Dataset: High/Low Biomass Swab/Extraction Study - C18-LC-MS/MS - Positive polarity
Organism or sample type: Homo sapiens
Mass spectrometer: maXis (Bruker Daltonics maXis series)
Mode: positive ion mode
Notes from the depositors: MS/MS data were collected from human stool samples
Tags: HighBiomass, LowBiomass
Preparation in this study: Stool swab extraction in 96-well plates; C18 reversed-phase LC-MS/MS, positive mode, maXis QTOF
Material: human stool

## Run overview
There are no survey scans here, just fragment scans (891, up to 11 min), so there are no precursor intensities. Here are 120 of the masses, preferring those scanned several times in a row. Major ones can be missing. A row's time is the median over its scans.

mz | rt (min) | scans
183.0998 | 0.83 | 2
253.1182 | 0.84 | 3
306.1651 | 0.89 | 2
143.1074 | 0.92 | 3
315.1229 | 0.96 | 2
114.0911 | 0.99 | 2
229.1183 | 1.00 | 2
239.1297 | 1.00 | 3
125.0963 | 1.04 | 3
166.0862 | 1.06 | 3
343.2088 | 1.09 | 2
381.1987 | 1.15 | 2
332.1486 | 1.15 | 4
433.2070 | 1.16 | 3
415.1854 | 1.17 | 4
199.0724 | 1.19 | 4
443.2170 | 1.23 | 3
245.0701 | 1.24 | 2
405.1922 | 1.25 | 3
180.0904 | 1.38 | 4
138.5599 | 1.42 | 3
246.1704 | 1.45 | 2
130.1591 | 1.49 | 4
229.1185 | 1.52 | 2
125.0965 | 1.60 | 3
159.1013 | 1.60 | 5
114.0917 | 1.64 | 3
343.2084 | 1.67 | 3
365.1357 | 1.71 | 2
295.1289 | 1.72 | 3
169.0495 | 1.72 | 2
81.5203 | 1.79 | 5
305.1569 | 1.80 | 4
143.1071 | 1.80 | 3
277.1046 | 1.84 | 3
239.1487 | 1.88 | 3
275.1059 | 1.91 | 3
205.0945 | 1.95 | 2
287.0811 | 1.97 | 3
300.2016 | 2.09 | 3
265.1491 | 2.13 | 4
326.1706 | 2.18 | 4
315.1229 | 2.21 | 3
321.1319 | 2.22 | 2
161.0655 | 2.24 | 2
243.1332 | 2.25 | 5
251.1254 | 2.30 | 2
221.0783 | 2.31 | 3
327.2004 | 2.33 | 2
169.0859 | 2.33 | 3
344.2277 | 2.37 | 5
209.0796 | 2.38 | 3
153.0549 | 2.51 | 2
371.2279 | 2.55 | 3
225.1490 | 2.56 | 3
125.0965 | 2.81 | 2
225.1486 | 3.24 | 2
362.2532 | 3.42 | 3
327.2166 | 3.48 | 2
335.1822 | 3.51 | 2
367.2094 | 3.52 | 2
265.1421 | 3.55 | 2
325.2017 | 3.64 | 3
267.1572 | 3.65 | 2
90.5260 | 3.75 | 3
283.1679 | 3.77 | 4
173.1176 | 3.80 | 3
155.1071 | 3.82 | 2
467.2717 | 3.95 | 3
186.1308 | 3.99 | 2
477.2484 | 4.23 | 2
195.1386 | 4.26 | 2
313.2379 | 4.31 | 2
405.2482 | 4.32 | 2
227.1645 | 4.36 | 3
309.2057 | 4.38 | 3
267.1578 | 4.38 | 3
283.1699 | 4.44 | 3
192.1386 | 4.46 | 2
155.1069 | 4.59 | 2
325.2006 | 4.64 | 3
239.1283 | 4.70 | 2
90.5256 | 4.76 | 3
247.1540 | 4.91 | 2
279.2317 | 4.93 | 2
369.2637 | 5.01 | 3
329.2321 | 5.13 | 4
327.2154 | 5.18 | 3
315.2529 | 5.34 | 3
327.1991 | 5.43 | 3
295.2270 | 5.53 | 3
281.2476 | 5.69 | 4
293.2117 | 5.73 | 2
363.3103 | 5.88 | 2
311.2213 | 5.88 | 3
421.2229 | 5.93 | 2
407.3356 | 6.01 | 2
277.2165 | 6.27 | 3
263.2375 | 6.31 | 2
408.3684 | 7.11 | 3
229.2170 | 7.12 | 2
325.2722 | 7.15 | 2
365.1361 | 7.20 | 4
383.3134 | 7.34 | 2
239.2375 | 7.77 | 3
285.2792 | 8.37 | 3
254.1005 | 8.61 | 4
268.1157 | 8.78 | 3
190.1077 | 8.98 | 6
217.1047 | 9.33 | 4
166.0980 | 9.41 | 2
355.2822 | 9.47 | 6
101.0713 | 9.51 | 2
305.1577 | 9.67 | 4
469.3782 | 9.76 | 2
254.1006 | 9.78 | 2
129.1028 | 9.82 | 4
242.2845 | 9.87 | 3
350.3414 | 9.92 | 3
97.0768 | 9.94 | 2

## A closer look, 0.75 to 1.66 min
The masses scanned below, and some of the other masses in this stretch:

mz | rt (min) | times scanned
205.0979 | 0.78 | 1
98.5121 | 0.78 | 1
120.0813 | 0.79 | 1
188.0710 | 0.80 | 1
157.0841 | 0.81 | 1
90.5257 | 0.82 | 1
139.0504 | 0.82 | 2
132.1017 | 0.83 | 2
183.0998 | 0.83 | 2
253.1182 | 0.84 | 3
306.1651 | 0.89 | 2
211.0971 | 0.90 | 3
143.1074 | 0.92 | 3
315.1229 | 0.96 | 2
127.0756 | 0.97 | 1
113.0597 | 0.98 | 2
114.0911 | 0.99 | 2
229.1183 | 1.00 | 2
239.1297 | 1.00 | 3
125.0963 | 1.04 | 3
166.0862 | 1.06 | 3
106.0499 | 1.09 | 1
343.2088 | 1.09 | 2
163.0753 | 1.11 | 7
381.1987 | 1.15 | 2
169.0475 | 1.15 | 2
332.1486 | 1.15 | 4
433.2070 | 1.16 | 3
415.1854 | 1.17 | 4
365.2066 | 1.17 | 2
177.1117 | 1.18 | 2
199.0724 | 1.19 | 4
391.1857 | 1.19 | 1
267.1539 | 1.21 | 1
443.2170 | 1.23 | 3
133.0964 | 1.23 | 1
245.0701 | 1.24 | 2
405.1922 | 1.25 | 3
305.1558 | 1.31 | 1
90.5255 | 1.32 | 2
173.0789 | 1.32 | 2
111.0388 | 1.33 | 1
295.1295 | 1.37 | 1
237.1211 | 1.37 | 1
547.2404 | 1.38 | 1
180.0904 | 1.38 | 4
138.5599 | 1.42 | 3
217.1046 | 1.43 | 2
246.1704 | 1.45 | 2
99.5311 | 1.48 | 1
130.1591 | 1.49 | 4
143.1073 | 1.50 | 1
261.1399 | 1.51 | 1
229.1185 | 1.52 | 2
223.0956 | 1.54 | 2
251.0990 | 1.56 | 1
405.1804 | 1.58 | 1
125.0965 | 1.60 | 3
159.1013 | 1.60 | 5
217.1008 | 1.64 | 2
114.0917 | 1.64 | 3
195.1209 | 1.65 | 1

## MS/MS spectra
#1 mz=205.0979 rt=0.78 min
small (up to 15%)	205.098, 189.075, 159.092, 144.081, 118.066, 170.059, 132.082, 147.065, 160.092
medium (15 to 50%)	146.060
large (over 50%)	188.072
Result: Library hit: Tryptophan; C11H12N2O2; [M+H]+; c1cccc2c(CC(N)C(=O)O)c[nH]c12. Could also be O=C(O)CNCc1c[nH]c2ccccc12.
Fragment ions:
205.098 = C11H13N2O2+ (precursor)
188.072 = C11H10NO2+
170.059 = C11H8NO+
159.092 = C10H11N2+
146.060 = C9H8NO+
144.081 = C10H10N+
132.082 = C9H10N+
118.066 = C8H8N+

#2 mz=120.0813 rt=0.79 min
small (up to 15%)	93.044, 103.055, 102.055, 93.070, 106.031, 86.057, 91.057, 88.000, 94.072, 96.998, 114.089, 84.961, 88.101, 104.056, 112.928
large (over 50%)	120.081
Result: Composition C8H10N+; not identified further. A better scan would help confirm this.

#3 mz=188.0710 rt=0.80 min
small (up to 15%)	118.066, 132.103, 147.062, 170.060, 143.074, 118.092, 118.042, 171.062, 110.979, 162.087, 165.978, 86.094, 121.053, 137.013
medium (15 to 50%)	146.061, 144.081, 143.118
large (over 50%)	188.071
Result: Elutes with scan 1, and the two masses fit one molecule, C11H12N2O2, as [M+H]+ there and [M+H-NH3]+ here. So this ion is probably C11H10NO2+.
Fragment ions:
188.071 = C11H10NO2+ (precursor)
170.060 = C11H8NO+
146.061 = C9H8NO+
144.081 = C10H10N+
118.066 = C8H8N+

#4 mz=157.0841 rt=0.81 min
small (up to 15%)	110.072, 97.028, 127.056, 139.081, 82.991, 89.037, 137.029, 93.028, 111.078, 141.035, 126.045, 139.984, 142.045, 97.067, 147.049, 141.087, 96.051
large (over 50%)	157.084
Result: Ion formula probably C6H14NaO3+. Another ion of the same compound would help confirm this.

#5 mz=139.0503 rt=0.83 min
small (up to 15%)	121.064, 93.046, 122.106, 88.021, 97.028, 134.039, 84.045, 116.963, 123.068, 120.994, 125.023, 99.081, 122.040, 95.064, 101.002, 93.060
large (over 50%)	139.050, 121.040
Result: Ion C6H7N2O2+, likely [M+H]+ of C6H6N2O2; structure open.
Fragment ions:
139.050 = C6H7N2O2+ (precursor)
121.040 = C6H5N2O+
97.028 = C5H5O2+
93.046 = C5H5N2+
84.045 = C4H6NO+
Chance of each structure for C6H6N2O2 [M+H]+:
Urocanic acid, O=C(O)C=Cc1cnc[nH]1 (0.17)
2-aminonicotinic acid, Nc1ncccc1C(=O)O (0.12)
other (0.71)

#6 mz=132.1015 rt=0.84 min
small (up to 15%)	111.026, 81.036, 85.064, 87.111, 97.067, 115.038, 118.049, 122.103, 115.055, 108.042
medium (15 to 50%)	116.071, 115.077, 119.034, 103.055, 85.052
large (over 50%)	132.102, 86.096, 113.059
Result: Ion C6H14NO2+, likely [M+H]+ of C6H13NO2; structure open.

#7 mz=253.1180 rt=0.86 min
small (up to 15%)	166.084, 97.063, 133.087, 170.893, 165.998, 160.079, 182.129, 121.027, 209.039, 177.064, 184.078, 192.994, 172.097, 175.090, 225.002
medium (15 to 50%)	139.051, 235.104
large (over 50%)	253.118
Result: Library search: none. Formula: undetermined.

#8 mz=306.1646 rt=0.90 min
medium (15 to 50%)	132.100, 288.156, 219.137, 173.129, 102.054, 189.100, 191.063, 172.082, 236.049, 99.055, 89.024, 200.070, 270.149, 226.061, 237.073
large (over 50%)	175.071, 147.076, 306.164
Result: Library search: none. Formula: undetermined. Fragments with one fitting formula: 102.054 C4H8NO2+, 99.055 C4H7N2O+, 89.024 C3H5O3+.

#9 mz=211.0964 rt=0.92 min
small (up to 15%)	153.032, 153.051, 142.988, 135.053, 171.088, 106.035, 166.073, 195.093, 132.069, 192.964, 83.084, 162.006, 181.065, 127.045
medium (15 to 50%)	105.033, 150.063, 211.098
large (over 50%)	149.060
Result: Ion formula probably C11H15O4+.
Fragment ions:
211.098 = C11H15O4+ (precursor)
149.060 = C9H9O2+
105.033 = C7H5O+
Chance of each structure for C11H14O4 [M+H]+:
2-(2-Hydroxyethoxy)ethyl benzoate, O=C(OCCOCCO)c1ccccc1 (0.30)
other (0.70)

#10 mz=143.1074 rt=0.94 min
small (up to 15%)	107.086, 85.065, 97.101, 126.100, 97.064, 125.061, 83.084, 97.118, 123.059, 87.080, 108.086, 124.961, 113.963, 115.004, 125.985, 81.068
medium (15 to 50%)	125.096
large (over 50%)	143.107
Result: Composition C8H15O2+; not identified further. A better scan would help confirm this.
Fragment ions:
143.107 = C8H15O2+ (precursor)
125.096 = C8H13O+
107.086 = C8H11+
97.101 = C7H13+
97.064 = C6H9O+
87.080 = C5H11O+
85.065 = C5H9O+
83.084 = C6H11+
Chance of each structure for C8H14O2 [M+H]+:
CCCC1CCCC(=O)O1 (0.08)
4,5,6-trimethyloxan-2-one, CC1CC(=O)OC(C)C1C (0.05)
4-(2-methylpropyl)oxolan-2-one, CC(C)CC1COC(=O)C1 (0.04)
gamma-Octanolactone, CCCCC1CCC(=O)O1 (0.03)
other (0.80)

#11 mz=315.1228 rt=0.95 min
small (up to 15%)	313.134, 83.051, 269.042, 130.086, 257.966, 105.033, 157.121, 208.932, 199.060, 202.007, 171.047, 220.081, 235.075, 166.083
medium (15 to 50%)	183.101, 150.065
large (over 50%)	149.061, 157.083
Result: Ion formula probably C18H19O5+. A better scan would help confirm this.
Fragment ions:
235.075 = C16H11O2+
199.060 = C9H11O5+
183.101 = C10H15O3+
149.061 = C9H9O2+
105.033 = C7H5O+
Chance of each structure for C18H18O5 [M+H]+:
Diethylene glycol dibenzoate, O=C(OCCOCCOC(=O)c1ccccc1)c1ccccc1 (0.26)
other (0.74)

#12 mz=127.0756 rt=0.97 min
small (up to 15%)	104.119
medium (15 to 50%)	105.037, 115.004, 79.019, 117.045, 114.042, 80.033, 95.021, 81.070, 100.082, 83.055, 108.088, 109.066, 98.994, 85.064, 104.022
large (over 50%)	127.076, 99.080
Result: Ion formula probably C7H11O2+.

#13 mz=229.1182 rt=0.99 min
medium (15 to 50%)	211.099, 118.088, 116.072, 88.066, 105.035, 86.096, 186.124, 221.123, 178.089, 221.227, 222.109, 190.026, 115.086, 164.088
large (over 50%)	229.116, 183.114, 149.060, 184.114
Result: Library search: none. Formula: undetermined. Neutral losses: CH2O2 to 183.114. Fragments with one fitting formula: 116.072 C5H10NO2+, 115.086 C5H11N2O+, 86.096 C5H12N+. Possible markers: 86.096 (leucine or isoleucine immonium).

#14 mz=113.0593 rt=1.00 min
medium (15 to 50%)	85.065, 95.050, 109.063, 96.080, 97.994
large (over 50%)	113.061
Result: Ion C6H9O2+, likely [M+H]+ of C6H8O2; structure open.
Fragment ions:
113.061 = C6H9O2+ (precursor)
95.050 = C6H7O+
85.065 = C5H9O+
Chance of each structure for C6H8O2 [M+H]+:
1,3-Cyclohexanedione, O=C1CCCC(=O)C1 (0.09)
4-oxohex-2-enal, CCC(=O)C=CC=O (0.04)
2-methylpent-2-enedial, CC(C=O)=CCC=O (0.04)
hex-2-enedial, O=CC=CCCC=O (0.04)
2,5-Dimethylfuran-3(2H)-one, CC1=CC(=O)C(C)O1 (0.03)
other (0.76)

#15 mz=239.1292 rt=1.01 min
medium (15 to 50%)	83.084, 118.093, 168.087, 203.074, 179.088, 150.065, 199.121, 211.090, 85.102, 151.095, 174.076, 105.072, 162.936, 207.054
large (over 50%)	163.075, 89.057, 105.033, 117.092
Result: Composition C13H19O4+; not identified further. A better scan would help confirm this. Some main peaks are unassigned, so the spectrum may be mixed.

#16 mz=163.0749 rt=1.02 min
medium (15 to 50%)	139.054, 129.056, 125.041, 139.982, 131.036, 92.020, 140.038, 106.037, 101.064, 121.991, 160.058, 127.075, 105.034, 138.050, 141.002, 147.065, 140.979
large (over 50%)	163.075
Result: Ion formula probably C10H11O2+. A better scan would help confirm this. Some main peaks are unassigned, so the spectrum may be mixed.

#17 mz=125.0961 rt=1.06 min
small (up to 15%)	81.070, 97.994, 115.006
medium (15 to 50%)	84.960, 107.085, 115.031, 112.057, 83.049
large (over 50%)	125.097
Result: Ion formula probably C8H13O+.

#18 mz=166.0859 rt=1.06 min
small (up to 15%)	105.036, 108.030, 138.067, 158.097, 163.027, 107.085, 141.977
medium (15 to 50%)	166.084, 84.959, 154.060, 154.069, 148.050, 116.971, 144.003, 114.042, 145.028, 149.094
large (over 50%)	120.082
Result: Ion C9H12NO2+, likely [M+H]+ of C9H11NO2; structure open. Some main peaks are unassigned, so the spectrum may be mixed.

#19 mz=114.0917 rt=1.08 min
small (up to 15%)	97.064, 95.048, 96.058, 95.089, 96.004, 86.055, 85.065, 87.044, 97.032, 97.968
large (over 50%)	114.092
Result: Ion formula probably C6H12NO+.

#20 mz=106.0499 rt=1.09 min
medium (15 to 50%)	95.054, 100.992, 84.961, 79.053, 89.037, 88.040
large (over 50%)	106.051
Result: Ion formula probably C3H8NO3+.

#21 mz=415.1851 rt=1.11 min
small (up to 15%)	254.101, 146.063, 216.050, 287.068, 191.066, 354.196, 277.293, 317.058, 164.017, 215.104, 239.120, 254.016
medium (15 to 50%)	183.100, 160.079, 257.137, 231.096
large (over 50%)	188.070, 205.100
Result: Ion formula probably C22H27N2O6+. A better scan would help confirm this.
Fragment ions:
257.137 = C13H21O5+
254.101 = C12H16NO5+
239.120 = C15H15N2O+
231.096 = C9H15N2O5+
216.050 = C8H10NO6+
215.104 = C9H15N2O4+
205.100 = C16H13+
191.066 = C6H11N2O5+
188.070 = C11H10NO2+
183.100 = C10H15O3+

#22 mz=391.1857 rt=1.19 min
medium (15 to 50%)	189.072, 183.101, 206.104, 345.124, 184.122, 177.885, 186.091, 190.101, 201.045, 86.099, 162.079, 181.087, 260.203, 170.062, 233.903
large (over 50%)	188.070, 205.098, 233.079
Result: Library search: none. Candidate ion formulas, none certain: C20H27N2O6+, score 0.10.

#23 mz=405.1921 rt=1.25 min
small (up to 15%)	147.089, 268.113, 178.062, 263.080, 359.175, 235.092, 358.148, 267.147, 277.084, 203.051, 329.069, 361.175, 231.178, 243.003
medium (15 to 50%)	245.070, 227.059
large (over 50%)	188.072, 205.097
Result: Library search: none. Formula: undetermined.

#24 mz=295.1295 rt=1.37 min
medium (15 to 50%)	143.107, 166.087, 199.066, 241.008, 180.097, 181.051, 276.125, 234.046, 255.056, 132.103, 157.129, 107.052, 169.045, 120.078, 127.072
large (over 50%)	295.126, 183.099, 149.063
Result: Ion formula probably C14H19N2O5+.

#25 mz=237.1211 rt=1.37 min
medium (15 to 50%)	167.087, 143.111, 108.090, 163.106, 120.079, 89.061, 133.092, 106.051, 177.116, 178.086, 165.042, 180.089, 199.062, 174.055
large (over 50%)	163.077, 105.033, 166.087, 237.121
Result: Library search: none. Formula: undetermined. Fragments with one fitting formula: 89.061 C4H9O2+. Possible markers: 89.061 (polyethylene glycol unit).

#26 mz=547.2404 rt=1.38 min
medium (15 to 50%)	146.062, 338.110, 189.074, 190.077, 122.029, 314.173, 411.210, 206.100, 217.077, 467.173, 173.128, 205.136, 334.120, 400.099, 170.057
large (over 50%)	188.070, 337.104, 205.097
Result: Formula C32H32F2N2O4 ([M+H]+), rings plus double bonds: 17. No structure assigned.
Fragment ions:
467.173 = C29H24FN2O3+
400.099 = C24H15FNO4+
205.136 = C9H18FN2O2+
173.128 = C8H17N2O2+
146.062 = C6H9FNO2+

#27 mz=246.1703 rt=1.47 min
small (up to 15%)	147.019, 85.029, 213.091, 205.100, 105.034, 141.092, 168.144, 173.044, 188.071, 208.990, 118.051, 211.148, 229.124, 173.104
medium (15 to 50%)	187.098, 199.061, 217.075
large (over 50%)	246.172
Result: Ion formula probably C12H24NO4+.

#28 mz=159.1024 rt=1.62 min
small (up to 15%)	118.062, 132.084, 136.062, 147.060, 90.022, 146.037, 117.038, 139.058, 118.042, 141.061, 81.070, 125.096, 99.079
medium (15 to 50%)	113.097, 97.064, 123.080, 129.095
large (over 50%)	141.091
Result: Composition C8H15O3+; not identified further.
Fragment ions:
141.091 = C8H13O2+
123.080 = C8H11O+
113.097 = C7H13O+
99.079 = C6H11O+
97.064 = C6H9O+
81.070 = C6H9+

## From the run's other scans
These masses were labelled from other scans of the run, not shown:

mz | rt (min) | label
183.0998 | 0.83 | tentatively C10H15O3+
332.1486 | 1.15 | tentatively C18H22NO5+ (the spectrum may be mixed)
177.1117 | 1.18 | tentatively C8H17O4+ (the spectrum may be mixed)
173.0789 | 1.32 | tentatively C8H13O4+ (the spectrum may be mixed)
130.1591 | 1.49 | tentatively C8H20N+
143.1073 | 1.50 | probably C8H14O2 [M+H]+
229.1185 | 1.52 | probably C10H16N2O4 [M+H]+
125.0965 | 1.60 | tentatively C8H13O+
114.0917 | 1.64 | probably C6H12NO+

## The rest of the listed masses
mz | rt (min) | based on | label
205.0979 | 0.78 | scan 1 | putatively Tryptophan or an isomer, C11H12N2O2 [M+H]+
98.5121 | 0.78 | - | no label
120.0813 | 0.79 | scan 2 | probably C8H10N+
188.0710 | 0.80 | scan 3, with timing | probably [M+H-NH3]+ of the molecule that gives 205.0979 (putatively Tryptophan or an isomer)
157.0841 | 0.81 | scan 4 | tentatively C6H14NaO3+
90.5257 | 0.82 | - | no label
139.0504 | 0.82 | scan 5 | probably C6H6N2O2 [M+H]+
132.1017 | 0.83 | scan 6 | probably C6H13NO2 [M+H]+
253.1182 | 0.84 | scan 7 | no label
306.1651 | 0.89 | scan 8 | no label
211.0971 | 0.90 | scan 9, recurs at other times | tentatively C11H15O4+ (perhaps background, or a peak's tail)
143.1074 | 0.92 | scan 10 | probably C8H15O2+
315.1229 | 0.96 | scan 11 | tentatively C18H19O5+
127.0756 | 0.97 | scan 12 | tentatively C7H11O2+
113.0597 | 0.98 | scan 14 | probably C6H8O2 [M+H]+
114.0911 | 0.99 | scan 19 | tentatively C6H12NO+
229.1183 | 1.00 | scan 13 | no label
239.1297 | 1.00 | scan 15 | probably C13H19O4+ (the spectrum may be mixed)
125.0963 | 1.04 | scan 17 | tentatively C8H13O+
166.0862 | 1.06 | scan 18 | probably C9H11NO2 [M+H]+ (the spectrum may be mixed)
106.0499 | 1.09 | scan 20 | tentatively C3H8NO3+
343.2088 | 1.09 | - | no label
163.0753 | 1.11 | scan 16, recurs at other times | tentatively C10H11O2+ (the spectrum may be mixed) (perhaps background, or a peak's tail)
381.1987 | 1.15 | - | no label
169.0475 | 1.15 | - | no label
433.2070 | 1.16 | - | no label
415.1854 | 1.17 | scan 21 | tentatively C22H27N2O6+
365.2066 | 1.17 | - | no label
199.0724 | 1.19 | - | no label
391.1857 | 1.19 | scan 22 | no label
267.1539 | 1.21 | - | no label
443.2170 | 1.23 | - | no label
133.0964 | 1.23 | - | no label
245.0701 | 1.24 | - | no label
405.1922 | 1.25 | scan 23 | no label
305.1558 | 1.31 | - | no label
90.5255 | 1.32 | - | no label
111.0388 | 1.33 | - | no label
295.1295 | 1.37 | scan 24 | tentatively C14H19N2O5+
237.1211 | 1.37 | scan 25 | no label
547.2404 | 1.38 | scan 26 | probably C32H32F2N2O4 [M+H]+
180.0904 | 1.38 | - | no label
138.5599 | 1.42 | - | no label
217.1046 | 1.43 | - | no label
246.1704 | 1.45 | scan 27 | tentatively C12H24NO4+
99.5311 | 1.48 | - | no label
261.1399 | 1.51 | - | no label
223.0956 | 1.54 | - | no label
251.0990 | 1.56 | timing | probably [M+Na]+ of the molecule that gives 229.1185 (C10H16N2O4)
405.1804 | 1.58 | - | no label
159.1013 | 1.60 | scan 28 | C8H15O3+
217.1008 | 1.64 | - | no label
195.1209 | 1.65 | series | likely an ethoxylated polymer, one of a series 44.026 Da apart in neutral mass

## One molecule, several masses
- At 0.78 min, 2 masses probably come from one molecule, putatively Tryptophan or an isomer (C11H12N2O2): 205.0979 [M+H]+ and 188.0710 [M+H-NH3]+.
- At 1.52 min, 2 masses probably come from one molecule, C10H16N2O4: 229.1185 [M+H]+ and 251.0990 [M+Na]+.